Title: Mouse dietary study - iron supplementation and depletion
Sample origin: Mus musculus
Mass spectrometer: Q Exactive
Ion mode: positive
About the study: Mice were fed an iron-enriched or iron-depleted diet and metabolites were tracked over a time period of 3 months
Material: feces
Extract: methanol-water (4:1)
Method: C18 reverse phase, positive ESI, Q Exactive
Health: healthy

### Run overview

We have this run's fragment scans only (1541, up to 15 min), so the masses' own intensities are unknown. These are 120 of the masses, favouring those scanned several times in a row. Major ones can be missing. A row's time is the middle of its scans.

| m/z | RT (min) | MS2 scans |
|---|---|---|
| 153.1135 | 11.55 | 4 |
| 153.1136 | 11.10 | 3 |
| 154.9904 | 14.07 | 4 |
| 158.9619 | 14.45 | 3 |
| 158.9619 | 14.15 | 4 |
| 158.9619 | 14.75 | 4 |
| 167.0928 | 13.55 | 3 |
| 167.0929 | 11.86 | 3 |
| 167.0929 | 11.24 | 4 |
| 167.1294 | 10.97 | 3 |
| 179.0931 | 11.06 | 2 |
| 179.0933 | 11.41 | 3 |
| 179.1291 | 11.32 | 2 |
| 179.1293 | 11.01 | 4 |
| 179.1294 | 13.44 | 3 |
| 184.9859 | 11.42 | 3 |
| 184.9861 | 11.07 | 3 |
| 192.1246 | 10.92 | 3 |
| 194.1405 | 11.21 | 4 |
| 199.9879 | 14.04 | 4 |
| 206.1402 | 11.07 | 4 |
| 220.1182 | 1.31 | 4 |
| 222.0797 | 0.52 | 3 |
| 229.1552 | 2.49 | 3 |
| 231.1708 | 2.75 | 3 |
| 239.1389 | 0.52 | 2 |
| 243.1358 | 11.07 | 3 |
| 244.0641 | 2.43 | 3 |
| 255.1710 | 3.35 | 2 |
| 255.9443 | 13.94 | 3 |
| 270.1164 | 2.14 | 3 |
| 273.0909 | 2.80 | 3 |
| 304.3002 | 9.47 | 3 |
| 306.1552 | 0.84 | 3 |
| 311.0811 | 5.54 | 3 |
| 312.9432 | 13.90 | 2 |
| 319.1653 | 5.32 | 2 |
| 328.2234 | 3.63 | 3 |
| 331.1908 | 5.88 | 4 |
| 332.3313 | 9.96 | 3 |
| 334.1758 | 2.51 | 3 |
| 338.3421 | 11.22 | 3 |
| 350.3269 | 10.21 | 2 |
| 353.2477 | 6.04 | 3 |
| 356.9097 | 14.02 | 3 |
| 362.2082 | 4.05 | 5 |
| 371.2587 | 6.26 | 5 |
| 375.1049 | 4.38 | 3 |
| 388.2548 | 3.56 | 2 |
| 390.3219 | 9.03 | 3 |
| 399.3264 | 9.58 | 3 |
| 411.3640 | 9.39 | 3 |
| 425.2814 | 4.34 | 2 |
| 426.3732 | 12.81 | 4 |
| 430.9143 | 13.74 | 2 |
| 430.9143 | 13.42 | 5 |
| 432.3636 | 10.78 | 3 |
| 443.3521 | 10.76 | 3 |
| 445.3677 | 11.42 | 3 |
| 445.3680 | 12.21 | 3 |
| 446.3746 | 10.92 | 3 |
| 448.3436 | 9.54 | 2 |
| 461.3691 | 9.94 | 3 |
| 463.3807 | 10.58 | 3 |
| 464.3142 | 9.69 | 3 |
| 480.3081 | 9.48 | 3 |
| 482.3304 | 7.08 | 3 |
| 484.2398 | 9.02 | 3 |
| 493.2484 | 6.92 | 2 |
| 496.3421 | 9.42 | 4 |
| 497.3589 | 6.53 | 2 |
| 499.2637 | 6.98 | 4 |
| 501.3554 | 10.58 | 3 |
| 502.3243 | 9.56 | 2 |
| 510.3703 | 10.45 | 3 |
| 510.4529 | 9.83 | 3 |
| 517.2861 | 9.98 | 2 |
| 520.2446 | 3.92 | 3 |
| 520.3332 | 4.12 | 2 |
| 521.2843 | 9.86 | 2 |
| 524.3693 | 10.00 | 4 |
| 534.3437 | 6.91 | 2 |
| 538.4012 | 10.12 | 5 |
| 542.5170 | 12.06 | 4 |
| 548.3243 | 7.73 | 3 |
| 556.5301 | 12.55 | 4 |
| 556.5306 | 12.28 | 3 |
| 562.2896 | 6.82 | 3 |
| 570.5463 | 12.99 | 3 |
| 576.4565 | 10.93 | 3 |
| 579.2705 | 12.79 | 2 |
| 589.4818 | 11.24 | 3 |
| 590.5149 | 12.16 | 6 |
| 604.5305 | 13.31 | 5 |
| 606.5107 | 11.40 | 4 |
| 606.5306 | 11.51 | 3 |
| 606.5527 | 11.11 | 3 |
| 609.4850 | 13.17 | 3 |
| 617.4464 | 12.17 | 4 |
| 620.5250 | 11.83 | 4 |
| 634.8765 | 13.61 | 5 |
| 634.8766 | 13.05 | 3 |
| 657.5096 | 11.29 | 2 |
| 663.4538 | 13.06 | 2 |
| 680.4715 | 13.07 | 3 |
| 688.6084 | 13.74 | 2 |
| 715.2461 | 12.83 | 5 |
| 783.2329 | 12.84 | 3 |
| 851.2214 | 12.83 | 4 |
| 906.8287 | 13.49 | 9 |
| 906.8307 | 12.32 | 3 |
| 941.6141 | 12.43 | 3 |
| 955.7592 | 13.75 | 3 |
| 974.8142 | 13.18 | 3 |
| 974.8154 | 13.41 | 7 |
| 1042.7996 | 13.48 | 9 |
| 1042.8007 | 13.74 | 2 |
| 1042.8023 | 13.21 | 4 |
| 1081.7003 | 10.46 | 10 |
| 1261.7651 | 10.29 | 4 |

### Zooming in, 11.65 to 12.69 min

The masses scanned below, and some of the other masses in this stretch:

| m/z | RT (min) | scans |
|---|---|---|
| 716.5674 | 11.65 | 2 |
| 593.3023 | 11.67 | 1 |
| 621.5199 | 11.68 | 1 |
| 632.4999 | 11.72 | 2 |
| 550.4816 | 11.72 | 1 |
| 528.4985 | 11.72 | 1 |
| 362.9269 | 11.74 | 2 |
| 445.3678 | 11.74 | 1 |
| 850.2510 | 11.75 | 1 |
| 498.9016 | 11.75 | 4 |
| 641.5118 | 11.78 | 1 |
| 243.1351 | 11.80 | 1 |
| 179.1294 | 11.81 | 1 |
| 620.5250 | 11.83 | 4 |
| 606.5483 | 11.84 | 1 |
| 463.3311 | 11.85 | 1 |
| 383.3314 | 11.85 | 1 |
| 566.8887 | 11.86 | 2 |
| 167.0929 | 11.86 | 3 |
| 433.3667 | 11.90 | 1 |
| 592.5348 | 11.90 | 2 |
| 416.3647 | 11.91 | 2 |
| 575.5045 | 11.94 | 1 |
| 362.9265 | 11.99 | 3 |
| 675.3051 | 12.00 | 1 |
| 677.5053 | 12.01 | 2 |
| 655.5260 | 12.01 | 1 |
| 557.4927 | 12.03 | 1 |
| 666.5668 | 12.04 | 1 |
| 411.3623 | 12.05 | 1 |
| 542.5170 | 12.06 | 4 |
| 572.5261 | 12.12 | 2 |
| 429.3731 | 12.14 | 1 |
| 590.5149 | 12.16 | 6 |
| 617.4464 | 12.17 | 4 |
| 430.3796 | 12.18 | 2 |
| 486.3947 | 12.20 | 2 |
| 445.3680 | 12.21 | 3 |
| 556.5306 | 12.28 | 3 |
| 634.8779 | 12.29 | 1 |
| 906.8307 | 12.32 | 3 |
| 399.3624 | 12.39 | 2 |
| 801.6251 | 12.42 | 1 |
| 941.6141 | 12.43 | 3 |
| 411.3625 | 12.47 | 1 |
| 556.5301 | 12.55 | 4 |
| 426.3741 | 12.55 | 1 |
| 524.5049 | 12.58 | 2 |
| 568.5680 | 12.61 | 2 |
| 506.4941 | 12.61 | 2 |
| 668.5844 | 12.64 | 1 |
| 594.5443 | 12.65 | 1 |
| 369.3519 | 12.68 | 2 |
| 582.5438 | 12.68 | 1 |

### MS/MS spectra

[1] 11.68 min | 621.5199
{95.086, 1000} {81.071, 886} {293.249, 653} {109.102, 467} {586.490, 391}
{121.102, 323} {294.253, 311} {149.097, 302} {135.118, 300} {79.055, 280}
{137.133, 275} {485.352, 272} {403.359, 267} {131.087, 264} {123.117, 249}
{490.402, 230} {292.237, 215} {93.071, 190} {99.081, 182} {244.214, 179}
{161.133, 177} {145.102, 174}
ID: Best ion formula, uncertain: C37H69N2O5+. (p = 0.52).
Fragment ions: 490.402 C31H54O4+•; 403.359 C27H47O2+; 293.249 C19H33O2+; 161.133 C12H17+; 149.097 C10H13O+; 145.102 C11H13+; 137.133 C10H17+; 135.118 C10H15+; 131.087 C10H11+; 123.117 C9H15+; 121.102 C9H13+; 109.102 C8H13+; 99.081 C6H11O+; 95.086 C7H11+; 93.071 C7H9+; 81.071 C6H9+; 79.055 C6H7+

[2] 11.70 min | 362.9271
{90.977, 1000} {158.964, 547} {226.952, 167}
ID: Likely salt cluster ion. (p = 0.94)

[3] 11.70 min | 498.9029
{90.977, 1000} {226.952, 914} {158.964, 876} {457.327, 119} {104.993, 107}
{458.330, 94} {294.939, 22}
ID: Likely salt cluster ion. (p = 0.96)

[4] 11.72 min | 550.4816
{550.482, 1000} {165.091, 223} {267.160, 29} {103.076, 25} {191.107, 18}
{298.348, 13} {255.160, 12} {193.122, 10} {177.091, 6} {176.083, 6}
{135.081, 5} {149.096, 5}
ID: [M+Na]+ of Cer 32:0;O3, C32H65NO4. This ion alone may not settle the call. (p = 0.90).
Fragment ions: 550.482 precursor; 298.348 C20H44N+; 193.122 C12H17O2+; 165.091 C10H13O2+; 103.076 C5H11O2+

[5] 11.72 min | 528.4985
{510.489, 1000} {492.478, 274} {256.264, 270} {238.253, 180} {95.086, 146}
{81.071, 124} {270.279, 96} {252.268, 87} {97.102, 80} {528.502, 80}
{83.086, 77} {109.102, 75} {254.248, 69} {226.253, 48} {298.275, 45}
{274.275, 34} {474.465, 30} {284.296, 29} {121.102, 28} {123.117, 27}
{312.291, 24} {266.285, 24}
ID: Appears at about the same time as scan 4, and the two masses fit one molecule, C32H65NO4, as [M+Na]+ there and [M+H]+ here. The ion is then C32H66NO4+.
Fragment ions: 528.502 precursor; 510.489 C32H64NO3+ (loss of H2O); 492.478 C32H62NO2+ (loss of 2 H2O); 298.275 C18H36NO2+; 270.279 C17H36NO+; 256.264 C16H34NO+; 254.248 C16H32NO+; 252.268 C17H34N+; 238.253 C16H32N+; 226.253 C15H32N+; 109.102 C8H13+; 97.102 C7H13+; 95.086 C7H11+; 83.086 C6H11+; 81.071 C6H9+

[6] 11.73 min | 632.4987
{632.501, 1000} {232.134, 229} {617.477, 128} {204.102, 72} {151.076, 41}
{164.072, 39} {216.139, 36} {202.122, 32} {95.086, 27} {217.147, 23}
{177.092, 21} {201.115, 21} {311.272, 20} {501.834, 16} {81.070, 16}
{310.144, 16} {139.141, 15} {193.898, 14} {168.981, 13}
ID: Low-mass fragments fit 95.086 C7H11+, 81.070 C6H9+. No confident formula. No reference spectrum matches.

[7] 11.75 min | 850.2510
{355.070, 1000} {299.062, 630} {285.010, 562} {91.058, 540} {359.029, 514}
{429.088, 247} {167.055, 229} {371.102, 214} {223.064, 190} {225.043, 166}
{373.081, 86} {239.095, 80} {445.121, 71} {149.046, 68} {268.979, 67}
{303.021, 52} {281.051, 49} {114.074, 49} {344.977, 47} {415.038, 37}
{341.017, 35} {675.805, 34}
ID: Likely siloxane background ion. (p = 0.95)

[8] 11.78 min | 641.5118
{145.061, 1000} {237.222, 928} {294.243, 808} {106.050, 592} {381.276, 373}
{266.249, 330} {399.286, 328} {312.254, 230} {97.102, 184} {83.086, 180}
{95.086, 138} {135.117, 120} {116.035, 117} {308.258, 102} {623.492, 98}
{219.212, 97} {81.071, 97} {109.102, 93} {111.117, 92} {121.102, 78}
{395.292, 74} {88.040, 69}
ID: Likely formula C36H68N2O7 ([M+H]+, ion C36H69N2O7+). (p = 0.99). Likely class: Carboxylic acids and derivatives.
Fragment ions: 399.286 C21H39N2O5+; 395.292 C22H39N2O4+; 381.276 C21H37N2O4+; 312.254 C18H34NO3+; 294.243 C18H32NO2+; 266.249 C17H32NO+; 237.222 C16H29O+; 219.212 C16H27+; 145.061 C5H9N2O3+; 135.117 C10H15+; 121.102 C9H13+; 116.035 C4H6NO3+; 111.117 C8H15+; 109.102 C8H13+; 106.050 C3H8NO3+; 97.102 C7H13+; 95.086 C7H11+; 88.040 C3H6NO2+; 83.086 C6H11+; 81.071 C6H9+
Structure candidates for C36H68N2O7 [M+H]+, most likely first: 10% CC(C)CCCCCCCCCCCC(=O)OC(CCCCCCCCCCC(C)C)CC(=O)NCC(=O)NC(CO)C(=O)O; 8% Topostin D (D640), CCCCCCCCCCCCCC(CC(=O)NCC(=O)NC(CO)C(=O)O)OC(=O)CCCCCCCCCCCC(C)C; 82% none of these

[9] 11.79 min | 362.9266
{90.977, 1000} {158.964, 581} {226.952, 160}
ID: Likely salt cluster ion. (p = 0.94)

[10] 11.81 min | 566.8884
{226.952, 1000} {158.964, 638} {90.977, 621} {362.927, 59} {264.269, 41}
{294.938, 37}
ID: Likely salt cluster ion. (p = 0.80)

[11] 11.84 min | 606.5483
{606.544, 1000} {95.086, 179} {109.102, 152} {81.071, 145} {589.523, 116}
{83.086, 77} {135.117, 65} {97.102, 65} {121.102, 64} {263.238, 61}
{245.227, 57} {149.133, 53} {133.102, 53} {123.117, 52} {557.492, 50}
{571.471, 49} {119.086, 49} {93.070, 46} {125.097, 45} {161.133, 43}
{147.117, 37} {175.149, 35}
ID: Losses from the precursor: NH3 to 589.523. Formula candidates: C38H72NO4+, score 0.56. Top candidate: [M+NH4]+ of C38H68O4. Under C38H72NO4+: fragments: 589.523 C38H69O4+, 263.238 C18H31O+, 245.227 C18H29+, 175.149 C13H19+, 161.133 C12H17+, 149.133 C11H17+, 147.117 C11H15+, 135.117 C10H15+, 133.102 C10H13+, 125.097 C8H13O+, 123.117 C9H15+, 121.102 C9H13+, 119.086 C9H11+, 109.102 C8H13+, 97.102 C7H13+, 95.086 C7H11+, 93.070 C7H9+, 83.086 C6H11+, 81.071 C6H9+. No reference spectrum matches. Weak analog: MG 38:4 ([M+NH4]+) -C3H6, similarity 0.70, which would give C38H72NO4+.

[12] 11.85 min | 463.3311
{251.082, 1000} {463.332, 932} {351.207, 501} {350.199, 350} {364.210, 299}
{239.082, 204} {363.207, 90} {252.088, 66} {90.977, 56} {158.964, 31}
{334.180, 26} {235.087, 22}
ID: Tentatively 1,4-bis(octylamino)anthracene-9,10-dione, CCCCCCCCNc1ccc(NCCCCCCCC)c2c1C(=O)c1ccccc1C2=O or a related isomer (C30H42N2O2, [M+H]+). (p = 0.53). Likely class: Anthracenes.
Fragment ions: 463.332 precursor; 363.207 C23H27N2O2+ (loss of C7H16); 351.207 C22H27N2O2+ (loss of C8H16); 350.199 C22H26N2O2+•; 251.082 C15H11N2O2+; 239.082 C14H11N2O2+
Structure candidates for C30H42N2O2 [M+H]+, most likely first: 26% 1,4-bis(octylamino)anthracene-9,10-dione, CCCCCCCCNc1ccc(NCCCCCCCC)c2c1C(=O)c1ccccc1C2=O; 26% 1,4-bis(2-ethylhexylamino)anthracene-9,10-dione, CCCCC(CC)CNc1ccc(NCC(CC)CCCC)c2c1C(=O)c1ccccc1C2=O; 48% none of these

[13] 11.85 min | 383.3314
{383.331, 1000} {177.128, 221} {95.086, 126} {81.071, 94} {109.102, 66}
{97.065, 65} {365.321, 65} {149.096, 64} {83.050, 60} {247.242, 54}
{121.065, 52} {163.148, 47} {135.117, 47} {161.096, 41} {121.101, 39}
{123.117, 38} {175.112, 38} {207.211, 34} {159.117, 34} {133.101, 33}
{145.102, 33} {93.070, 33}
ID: [M+H]+ of C27H42O, probably CC(C)CCCC(C)C1CCC2C3=CC=C4CC(=O)CCC4(C)C3CCC21C. (p = 0.72). Likely class: Steroids and steroid derivatives.
Fragment ions: 383.331 precursor; 365.321 C27H41+ (loss of H2O); 247.242 C18H31+ (loss of C9H12O); 207.211 C15H27+ (loss of C12H16O); 177.128 C12H17O+; 175.112 C12H15O+; 163.148 C12H19+; 161.096 C11H13O+; 159.117 C12H15+; 149.096 C10H13O+; 145.102 C11H13+; 135.117 C10H15+; 133.101 C10H13+; 123.117 C9H15+; 121.101 C9H13+; 121.065 C8H9O+; 109.102 C8H13+; 97.065 C6H9O+; 95.086 C7H11+; 93.070 C7H9+; 83.050 C5H7O+; 81.071 C6H9+
Structure candidates for C27H42O [M+H]+, most likely first: 72% CC(C)CCCC(C)C1CCC2C3=CC=C4CC(=O)CCC4(C)C3CCC21C; 28% none of these

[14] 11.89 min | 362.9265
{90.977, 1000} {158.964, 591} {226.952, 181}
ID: Likely salt cluster ion. (p = 0.80)

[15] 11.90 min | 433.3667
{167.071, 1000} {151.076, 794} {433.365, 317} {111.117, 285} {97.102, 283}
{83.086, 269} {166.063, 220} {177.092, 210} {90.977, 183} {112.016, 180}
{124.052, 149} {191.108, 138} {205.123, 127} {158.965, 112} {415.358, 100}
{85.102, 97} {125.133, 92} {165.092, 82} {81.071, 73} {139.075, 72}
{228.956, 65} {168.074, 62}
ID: Best ion formula, uncertain: C28H49O3+. A better scan would help confirm this. (p = 0.65).
Fragment ions: 433.365 precursor; 415.358 C28H47O2+ (loss of H2O); 205.123 C13H17O2+; 191.108 C12H15O2+; 177.092 C11H13O2+; 167.071 C9H11O3+; 166.063 C9H10O3+•; 165.092 C10H13O2+; 151.076 C9H11O2+; 139.075 C8H11O2+; 125.133 C9H17+; 124.052 C7H8O2+•; 112.016 C5H4O3+•; 111.117 C8H15+; 97.102 C7H13+; 85.102 C6H13+; 83.086 C6H11+; 81.071 C6H9+
Structure candidates for C28H48O3 [M+H]+, most likely first: 13% Cc1c(C)c2c(c(O)c1O)CCC(C)(CCCC(C)CCCC(C)CCCC(C)C)O2; 6% CC1=C(C)C2(O)OC(C)(CCCC(C)CCCC(C)CCCC(C)C)CCC2=CC1=O; 5% Cc1cc(O)c(CO)c2c1OC(C)(CCCC(C)CCCC(C)CCCC(C)C)CC2; 76% none of these

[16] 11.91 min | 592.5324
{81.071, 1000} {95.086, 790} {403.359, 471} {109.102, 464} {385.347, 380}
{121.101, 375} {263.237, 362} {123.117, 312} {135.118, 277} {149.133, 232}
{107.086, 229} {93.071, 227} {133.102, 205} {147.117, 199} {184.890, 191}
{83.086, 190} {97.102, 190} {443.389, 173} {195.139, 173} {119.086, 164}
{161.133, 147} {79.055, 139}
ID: Low-mass fragments fit 161.133 C12H17+, 149.133 C11H17+, 147.117 C11H15+, 135.118 C10H15+, 133.102 C10H13+, 123.117 C9H15+, 121.101 C9H13+, 119.086 C9H11+, 109.102 C8H13+, 107.086 C8H11+, 97.102 C7H13+, 95.086 C7H11+, 93.071 C7H9+, 83.086 C6H11+, 81.071 C6H9+, 79.055 C6H7+. Formula candidates: C37H70NO4+, score 0.24. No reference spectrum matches. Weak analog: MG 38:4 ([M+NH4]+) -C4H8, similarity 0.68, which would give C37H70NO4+.

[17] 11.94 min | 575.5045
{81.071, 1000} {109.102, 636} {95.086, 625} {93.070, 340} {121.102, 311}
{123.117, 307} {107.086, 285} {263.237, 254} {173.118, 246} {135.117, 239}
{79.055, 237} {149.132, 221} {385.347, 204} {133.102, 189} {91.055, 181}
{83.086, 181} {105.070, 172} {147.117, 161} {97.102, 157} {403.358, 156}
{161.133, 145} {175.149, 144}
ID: Likely formula C37H68O5 ([M+H-H2O]+, ion C37H67O4+). (p = 0.79). Likely class: Glycerolipids. A better scan would help confirm this.
Fragment ions: 403.358 C27H47O2+ (loss of C10H20O2); 385.347 C27H45O+ (loss of C10H22O3); 263.237 C18H31O+; 175.149 C13H19+; 173.118 C9H17O3+; 161.133 C12H17+; 149.132 C11H17+; 147.117 C11H15+; 135.117 C10H15+; 133.102 C10H13+; 123.117 C9H15+; 121.102 C9H13+; 109.102 C8H13+; 107.086 C8H11+; 105.070 C8H9+; 97.102 C7H13+; 95.086 C7H11+; 93.070 C7H9+; 91.055 C7H7+; 83.086 C6H11+; 81.071 C6H9+; 79.055 C6H7+

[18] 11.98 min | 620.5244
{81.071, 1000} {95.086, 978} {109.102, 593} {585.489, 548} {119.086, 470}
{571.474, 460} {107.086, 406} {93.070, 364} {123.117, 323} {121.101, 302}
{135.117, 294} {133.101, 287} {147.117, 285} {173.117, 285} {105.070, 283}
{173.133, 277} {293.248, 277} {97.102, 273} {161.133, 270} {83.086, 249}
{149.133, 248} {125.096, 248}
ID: Best ion formula, uncertain: C38H70NO5+.
Fragment ions: 585.489 C38H65O4+ (loss of H2O + NH3); 571.474 C37H63O4+; 293.248 C19H33O2+; 173.133 C13H17+; 173.117 C9H17O3+; 161.133 C12H17+; 149.133 C11H17+; 147.117 C11H15+; 135.117 C10H15+; 133.101 C10H13+; 125.096 C8H13O+; 123.117 C9H15+; 121.101 C9H13+; 119.086 C9H11+; 109.102 C8H13+; 107.086 C8H11+; 105.070 C8H9+; 97.102 C7H13+; 95.086 C7H11+; 93.070 C7H9+; 83.086 C6H11+; 81.071 C6H9+

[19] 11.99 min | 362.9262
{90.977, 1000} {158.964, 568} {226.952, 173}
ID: Likely salt cluster ion. (p = 0.94)

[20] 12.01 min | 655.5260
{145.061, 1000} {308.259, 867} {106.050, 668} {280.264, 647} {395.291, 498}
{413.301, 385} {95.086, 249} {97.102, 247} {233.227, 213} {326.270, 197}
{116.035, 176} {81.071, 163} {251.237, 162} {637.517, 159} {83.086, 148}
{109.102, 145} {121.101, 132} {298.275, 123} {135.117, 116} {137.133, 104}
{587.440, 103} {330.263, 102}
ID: Likely formula C37H70N2O7 ([M+H]+, ion C37H71N2O7+). (p = 0.99).
Fragment ions: 637.517 C37H69N2O6+ (loss of H2O); 413.301 C22H41N2O5+; 395.291 C22H39N2O4+; 326.270 C19H36NO3+; 308.259 C19H34NO2+; 298.275 C18H36NO2+; 280.264 C18H34NO+; 251.237 C17H31O+; 233.227 C17H29+; 145.061 C5H9N2O3+; 137.133 C10H17+; 135.117 C10H15+; 121.101 C9H13+; 116.035 C4H6NO3+; 109.102 C8H13+; 106.050 C3H8NO3+; 97.102 C7H13+; 95.086 C7H11+; 83.086 C6H11+; 81.071 C6H9+

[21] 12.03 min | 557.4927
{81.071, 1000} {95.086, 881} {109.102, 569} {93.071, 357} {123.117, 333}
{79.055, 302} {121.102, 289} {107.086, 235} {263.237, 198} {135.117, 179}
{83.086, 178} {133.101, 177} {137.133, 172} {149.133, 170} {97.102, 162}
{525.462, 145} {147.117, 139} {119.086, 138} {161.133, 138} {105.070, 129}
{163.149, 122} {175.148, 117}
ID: Formula candidates: C37H65O3+, score 0.87. Top candidate: [M+H]+ of C37H64O3. Under C37H65O3+: assigned ions: 263.237 C18H31O+, 175.148 C13H19+, 163.149 C12H19+, 161.133 C12H17+, 149.133 C11H17+, 147.117 C11H15+, 137.133 C10H17+, 135.117 C10H15+, 133.101 C10H13+, 123.117 C9H15+, 121.102 C9H13+, 119.086 C9H11+, 109.102 C8H13+, 107.086 C8H11+, 105.070 C8H9+, 97.102 C7H13+, 95.086 C7H11+, 93.071 C7H9+, 83.086 C6H11+, 81.071 C6H9+, 79.055 C6H7+. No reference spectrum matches.

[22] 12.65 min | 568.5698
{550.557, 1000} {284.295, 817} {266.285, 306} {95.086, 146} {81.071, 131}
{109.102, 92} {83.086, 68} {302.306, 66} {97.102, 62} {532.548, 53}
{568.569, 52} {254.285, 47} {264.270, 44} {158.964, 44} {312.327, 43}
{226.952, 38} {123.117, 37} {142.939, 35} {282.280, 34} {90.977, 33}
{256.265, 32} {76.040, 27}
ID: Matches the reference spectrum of Cer 36:0;O2: C36H73NO3, ion [M+H]+. Compound class: ceramide.
Fragment ions: 568.569 precursor; 550.557 C36H72NO2+ (loss of H2O); 532.548 C36H70NO+ (loss of 2 H2O); 302.306 C18H40NO2+; 284.295 C18H38NO+; 266.285 C18H36N+; 254.285 C17H36N+; 123.117 C9H15+; 109.102 C8H13+; 97.102 C7H13+; 95.086 C7H11+

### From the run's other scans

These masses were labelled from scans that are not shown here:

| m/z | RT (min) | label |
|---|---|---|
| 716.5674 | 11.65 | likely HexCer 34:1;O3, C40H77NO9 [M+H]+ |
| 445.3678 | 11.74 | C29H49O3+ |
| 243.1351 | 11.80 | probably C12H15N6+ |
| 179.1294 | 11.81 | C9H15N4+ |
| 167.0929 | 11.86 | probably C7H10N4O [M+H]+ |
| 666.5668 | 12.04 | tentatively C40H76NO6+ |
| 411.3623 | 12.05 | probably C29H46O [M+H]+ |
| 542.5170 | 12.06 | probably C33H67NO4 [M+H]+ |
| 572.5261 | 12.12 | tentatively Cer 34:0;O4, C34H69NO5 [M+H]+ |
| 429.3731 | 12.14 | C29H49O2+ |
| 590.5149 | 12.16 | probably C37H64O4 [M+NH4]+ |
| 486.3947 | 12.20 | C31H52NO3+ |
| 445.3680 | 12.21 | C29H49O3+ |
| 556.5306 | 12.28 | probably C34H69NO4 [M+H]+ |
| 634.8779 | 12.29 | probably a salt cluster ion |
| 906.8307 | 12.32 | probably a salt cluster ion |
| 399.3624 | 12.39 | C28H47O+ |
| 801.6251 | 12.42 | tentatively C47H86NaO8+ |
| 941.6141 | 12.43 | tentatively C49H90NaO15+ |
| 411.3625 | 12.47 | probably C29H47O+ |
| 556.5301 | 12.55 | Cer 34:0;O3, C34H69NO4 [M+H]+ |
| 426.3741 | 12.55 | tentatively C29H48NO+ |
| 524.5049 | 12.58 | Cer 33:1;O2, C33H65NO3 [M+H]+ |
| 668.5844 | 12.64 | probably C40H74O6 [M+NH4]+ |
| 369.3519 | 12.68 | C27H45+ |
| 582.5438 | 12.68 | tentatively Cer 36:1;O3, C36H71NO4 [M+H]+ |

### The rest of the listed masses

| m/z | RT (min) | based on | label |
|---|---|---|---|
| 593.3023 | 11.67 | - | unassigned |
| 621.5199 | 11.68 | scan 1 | tentatively C37H69N2O5+ |
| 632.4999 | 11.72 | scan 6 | unassigned |
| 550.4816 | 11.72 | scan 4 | likely Cer 32:0;O3, C32H65NO4 [M+Na]+ |
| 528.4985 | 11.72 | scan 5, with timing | probably [M+H]+ of the molecule that gives 550.4816 (likely Cer 32:0;O3) |
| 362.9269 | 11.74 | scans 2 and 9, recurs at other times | probably a salt cluster ion (perhaps background, or a peak's tail) |
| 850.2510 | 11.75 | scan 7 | probably a siloxane background ion |
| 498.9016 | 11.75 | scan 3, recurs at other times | probably a salt cluster ion (perhaps background, or a peak's tail) |
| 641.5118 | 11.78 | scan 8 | probably C36H68N2O7 [M+H]+ |
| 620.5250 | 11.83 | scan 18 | tentatively C38H70NO5+ |
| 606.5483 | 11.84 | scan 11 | unassigned |
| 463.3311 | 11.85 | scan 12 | tentatively 1,4-bis(octylamino)anthracene-9,10-dione or an isomer, C30H42N2O2 [M+H]+, usually a lab contaminant |
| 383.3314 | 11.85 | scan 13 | likely CC(C)CCCC(C)C1CCC2C3=CC=C4CC(=O)CCC4(C)C3CCC21C, C27H42O [M+H]+ |
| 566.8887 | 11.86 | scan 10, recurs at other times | probably a salt cluster ion (perhaps background, or a peak's tail) |
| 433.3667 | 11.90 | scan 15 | tentatively C28H49O3+ |
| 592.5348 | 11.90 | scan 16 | unassigned |
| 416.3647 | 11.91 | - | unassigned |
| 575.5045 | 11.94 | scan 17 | probably C37H68O5 [M+H-H2O]+ |
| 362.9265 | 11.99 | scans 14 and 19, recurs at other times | probably a salt cluster ion (perhaps background, or a peak's tail) |
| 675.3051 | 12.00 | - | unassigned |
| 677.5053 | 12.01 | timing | probably [M+Na]+ of the molecule that gives 655.5260 (C37H70N2O7) |
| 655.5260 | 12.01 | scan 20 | probably C37H70N2O7 [M+H]+ |
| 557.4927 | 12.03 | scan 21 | unassigned |
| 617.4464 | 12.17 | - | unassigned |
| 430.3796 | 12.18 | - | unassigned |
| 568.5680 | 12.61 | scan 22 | putatively Cer 36:0;O2, C36H73NO3 [M+H]+ |
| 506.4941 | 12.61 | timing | probably [M+H-H2O]+ of the molecule that gives 524.5049 (Cer 33:1;O2) |
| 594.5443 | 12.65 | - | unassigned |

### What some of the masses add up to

- At 11.72 min, 2 masses probably come from one molecule, likely Cer 32:0;O3 (C32H65NO4): 550.4816 [M+Na]+ and 528.4985 [M+H]+.
- At 12.01 min, 2 masses probably come from one molecule, C37H70N2O7: 655.5260 [M+H]+ and 677.5053 [M+Na]+.
- At 12.58 min, 2 masses probably come from one molecule, Cer 33:1;O2 (C33H65NO3): 524.5049 [M+H]+ and 506.4941 [M+H-H2O]+.